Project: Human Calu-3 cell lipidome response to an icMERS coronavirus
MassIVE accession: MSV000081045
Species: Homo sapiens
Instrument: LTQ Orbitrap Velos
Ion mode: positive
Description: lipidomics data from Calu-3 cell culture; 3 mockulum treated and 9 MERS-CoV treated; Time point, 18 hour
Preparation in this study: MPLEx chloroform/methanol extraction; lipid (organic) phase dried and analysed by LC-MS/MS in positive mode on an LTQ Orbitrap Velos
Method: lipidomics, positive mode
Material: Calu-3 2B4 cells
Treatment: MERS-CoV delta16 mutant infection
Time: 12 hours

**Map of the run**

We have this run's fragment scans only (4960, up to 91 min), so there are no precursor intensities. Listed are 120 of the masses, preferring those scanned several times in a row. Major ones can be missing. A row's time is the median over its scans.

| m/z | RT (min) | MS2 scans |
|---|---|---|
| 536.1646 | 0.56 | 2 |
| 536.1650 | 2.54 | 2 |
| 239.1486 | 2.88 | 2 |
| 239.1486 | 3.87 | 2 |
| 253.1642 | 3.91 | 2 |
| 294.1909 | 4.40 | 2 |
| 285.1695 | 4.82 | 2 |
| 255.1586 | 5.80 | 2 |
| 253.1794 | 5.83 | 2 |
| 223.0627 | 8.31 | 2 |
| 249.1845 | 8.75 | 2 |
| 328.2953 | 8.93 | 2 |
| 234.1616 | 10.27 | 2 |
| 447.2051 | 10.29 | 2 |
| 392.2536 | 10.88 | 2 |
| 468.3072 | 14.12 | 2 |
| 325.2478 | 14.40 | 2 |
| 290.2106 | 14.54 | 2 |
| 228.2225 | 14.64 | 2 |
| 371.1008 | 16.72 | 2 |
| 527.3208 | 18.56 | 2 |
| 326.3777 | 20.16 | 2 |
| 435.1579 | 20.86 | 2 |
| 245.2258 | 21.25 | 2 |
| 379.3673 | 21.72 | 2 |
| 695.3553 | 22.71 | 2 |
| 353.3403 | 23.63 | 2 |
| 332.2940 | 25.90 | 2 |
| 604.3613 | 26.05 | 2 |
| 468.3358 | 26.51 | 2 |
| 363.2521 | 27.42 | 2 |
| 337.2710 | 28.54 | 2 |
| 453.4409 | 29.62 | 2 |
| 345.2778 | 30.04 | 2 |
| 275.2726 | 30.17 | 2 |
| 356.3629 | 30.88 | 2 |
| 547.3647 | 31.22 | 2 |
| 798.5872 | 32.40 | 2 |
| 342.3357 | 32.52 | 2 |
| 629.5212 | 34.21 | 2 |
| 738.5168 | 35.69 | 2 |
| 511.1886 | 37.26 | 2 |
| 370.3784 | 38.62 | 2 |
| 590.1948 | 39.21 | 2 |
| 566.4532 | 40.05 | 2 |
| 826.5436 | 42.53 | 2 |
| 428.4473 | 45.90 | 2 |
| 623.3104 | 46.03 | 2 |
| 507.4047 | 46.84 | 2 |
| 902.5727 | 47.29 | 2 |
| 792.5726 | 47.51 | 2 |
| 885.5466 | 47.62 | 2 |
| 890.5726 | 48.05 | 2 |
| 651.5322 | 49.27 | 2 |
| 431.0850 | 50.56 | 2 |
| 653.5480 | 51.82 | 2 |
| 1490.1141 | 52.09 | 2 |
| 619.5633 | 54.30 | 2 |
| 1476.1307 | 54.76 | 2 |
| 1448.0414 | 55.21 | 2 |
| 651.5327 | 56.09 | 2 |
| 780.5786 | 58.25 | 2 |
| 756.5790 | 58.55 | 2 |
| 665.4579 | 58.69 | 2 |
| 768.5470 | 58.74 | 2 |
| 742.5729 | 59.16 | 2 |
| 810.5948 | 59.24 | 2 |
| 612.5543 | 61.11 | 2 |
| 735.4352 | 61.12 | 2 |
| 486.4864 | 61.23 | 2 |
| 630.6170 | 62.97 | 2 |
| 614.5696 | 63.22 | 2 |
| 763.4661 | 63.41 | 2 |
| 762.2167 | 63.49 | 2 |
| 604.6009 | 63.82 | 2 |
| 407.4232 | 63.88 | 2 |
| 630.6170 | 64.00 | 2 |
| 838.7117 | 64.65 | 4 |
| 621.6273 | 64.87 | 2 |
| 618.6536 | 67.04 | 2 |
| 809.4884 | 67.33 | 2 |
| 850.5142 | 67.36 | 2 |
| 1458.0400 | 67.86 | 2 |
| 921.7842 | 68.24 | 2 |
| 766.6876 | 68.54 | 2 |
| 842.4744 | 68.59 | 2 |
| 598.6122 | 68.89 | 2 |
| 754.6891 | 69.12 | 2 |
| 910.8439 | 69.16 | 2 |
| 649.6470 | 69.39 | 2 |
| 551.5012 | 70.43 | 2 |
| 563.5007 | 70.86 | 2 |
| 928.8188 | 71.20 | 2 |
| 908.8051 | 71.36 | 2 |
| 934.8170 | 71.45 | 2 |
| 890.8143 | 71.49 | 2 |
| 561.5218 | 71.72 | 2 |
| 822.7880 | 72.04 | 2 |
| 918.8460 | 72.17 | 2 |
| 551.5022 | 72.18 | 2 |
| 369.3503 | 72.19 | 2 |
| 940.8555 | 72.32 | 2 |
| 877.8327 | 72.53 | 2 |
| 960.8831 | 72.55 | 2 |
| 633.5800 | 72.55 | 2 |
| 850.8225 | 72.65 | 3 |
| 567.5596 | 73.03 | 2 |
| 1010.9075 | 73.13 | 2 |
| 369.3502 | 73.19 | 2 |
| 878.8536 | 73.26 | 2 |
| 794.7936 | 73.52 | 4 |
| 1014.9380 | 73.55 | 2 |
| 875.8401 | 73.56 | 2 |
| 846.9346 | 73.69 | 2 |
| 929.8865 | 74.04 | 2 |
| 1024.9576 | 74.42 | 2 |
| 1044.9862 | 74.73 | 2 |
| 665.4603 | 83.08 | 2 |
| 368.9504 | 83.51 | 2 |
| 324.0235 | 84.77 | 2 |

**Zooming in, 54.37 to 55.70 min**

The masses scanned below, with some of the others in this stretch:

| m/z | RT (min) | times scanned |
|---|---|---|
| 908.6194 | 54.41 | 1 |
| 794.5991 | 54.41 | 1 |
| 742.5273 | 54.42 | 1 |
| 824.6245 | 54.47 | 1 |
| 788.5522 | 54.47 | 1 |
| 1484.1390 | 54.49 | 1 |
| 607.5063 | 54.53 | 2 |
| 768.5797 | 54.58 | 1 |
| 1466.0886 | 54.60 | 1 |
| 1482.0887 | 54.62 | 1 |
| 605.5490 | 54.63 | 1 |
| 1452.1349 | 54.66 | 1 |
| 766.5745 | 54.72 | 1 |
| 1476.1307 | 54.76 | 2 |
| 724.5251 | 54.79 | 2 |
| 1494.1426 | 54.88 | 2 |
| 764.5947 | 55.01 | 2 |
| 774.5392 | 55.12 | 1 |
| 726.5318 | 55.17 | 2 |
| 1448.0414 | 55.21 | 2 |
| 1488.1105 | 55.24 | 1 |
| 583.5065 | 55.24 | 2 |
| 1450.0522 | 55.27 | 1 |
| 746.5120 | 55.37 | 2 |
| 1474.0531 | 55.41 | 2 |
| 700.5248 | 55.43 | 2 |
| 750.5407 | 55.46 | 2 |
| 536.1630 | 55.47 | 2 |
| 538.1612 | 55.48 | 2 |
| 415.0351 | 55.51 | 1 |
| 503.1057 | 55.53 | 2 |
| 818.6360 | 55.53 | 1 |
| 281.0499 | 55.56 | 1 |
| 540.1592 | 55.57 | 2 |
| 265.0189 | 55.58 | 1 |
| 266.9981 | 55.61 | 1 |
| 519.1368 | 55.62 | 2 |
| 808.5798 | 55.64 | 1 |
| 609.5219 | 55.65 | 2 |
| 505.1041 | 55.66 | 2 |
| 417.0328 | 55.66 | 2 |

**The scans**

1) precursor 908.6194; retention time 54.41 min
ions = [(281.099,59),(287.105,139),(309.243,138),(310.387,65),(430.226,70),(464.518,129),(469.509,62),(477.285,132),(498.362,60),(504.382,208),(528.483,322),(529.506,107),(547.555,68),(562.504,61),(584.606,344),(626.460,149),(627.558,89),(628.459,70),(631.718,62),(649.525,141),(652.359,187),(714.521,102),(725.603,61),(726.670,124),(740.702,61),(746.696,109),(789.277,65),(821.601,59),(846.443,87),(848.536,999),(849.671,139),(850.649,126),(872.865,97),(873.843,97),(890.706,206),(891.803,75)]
Best ion formula, uncertain: C47H91NO13P+.

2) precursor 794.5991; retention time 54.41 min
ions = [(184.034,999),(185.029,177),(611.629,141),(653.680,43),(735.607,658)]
Best ion formula, uncertain: C46H85NO7P+. A better scan would help confirm this. Much of the strong signal is not assigned to this ion.

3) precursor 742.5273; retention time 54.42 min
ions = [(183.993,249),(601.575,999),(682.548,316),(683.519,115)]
Ranked ion formulas (unconfirmed): C41H78NO6P2+ 0.29. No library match.

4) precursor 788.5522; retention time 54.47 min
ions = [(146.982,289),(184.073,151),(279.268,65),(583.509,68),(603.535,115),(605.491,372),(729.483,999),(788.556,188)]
Mass differences fit C3H9N to 729.483. Probably PC O-36:5, C44H80NO7P, as [M+Na]+.

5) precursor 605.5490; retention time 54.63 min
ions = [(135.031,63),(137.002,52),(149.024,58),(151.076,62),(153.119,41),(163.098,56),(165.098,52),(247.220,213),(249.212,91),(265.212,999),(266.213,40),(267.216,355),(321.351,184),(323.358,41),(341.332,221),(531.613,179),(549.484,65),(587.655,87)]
Composition C39H73O4+; not identified further. A better scan would help confirm this. Much of the strong signal is not assigned to this ion.

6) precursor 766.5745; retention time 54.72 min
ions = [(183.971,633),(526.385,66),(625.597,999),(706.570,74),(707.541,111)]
Best ion formula, uncertain: C44H81NO7P+. A better scan would help confirm this.

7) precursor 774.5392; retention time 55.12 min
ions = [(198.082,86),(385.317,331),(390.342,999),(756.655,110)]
Composition C45H77NO7P+; not identified further. Likely class: Glycerophospholipids. A better scan would help confirm this.

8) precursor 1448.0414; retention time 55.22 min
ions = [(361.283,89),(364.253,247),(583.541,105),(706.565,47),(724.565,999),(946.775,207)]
Composition C82H149N2O14P2+; not identified further. Another ion of the same compound would help confirm this. Much of the strong signal is not assigned to this ion.

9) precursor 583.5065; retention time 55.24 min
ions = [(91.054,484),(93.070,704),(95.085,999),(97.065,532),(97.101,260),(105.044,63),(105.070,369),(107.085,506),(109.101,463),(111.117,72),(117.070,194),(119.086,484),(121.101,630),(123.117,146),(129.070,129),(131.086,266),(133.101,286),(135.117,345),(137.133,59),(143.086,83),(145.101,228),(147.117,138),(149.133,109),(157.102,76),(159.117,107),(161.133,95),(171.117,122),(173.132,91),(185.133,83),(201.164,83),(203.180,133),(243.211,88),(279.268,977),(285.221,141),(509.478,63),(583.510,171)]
Best ion formula, uncertain: C39H67O3+.

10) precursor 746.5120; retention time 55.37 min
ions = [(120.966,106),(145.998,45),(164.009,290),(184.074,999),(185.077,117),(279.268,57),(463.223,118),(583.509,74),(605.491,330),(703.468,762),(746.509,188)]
Level 4: C43H73NO7P+.

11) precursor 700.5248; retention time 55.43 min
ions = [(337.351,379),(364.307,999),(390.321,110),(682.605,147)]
Best ion formula, uncertain: C39H75NO7P+.

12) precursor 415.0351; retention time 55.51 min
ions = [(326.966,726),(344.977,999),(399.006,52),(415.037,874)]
Reads as inorganic or metal-containing ion.

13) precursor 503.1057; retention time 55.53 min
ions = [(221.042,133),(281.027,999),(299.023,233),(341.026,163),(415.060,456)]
Reads as nickel adduct ion (NiC15H31N3O10S+).

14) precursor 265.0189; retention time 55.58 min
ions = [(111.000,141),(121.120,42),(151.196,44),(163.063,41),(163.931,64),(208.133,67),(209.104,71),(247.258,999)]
Reads as inorganic or metal-containing ion. A better scan would help confirm this.

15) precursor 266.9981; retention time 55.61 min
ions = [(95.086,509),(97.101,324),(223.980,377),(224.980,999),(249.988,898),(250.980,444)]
Reads as inorganic or metal-containing ion.

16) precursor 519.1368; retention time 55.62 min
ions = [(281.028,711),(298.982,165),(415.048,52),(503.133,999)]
Reads as siloxane background ion. A better scan would help confirm this.

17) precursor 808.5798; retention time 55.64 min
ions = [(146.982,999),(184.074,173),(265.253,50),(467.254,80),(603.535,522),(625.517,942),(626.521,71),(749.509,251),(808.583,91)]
Mass differences fit C3H9N to 749.509. Composition C44H84NNaO8P+; not identified further. Likely class: Glycerophospholipids.

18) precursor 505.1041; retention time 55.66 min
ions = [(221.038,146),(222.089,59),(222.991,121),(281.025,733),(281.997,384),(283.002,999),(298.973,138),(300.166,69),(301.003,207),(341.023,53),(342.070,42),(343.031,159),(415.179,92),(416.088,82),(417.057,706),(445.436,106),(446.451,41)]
Reads as siloxane background ion. A better scan would help confirm this.

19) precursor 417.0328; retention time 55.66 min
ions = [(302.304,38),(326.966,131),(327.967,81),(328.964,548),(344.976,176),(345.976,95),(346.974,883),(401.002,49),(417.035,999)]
Reads as inorganic or metal-containing ion.

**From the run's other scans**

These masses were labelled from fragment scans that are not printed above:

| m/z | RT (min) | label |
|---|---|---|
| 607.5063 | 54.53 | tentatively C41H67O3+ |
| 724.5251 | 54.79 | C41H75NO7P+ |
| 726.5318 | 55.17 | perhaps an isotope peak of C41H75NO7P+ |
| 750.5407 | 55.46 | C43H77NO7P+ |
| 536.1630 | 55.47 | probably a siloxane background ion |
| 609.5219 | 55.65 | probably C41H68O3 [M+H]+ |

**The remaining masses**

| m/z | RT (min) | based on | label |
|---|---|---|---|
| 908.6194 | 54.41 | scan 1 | tentatively C47H91NO13P+ |
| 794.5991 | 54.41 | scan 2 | tentatively C46H85NO7P+ (the spectrum may be mixed) |
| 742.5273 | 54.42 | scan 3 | unknown |
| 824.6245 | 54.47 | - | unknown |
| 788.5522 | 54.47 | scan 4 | likely PC O-36:5, C44H80NO7P [M+Na]+ |
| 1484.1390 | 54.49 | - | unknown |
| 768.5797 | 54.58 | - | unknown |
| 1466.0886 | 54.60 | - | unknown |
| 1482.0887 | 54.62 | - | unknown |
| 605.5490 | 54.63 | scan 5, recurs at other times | probably C39H73O4+ (the spectrum may be mixed) (perhaps background, or a peak's tail) |
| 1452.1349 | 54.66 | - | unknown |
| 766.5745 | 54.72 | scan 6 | tentatively C44H81NO7P+ |
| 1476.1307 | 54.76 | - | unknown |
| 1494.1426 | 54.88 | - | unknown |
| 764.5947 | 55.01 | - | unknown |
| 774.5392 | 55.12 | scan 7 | probably C45H77NO7P+ |
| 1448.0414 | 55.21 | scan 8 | probably C82H149N2O14P2+ (the spectrum may be mixed) |
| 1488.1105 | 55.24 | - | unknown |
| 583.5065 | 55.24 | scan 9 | tentatively C39H67O3+ |
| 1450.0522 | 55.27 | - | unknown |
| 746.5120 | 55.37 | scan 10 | C43H73NO7P+ |
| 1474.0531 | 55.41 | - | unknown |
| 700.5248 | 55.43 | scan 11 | tentatively C39H75NO7P+ |
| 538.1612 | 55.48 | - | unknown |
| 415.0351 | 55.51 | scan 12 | probably an inorganic or metal-containing ion |
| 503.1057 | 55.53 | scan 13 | probably a nickel adduct ion |
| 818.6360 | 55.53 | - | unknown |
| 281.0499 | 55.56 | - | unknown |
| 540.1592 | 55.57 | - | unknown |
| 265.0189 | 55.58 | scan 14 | probably an inorganic or metal-containing ion |
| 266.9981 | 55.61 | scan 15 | probably an inorganic or metal-containing ion |
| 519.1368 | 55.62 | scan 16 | probably a siloxane background ion |
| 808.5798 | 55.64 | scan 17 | C44H84NNaO8P+ |
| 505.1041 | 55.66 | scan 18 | probably a siloxane background ion |
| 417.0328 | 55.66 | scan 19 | probably an inorganic or metal-containing ion |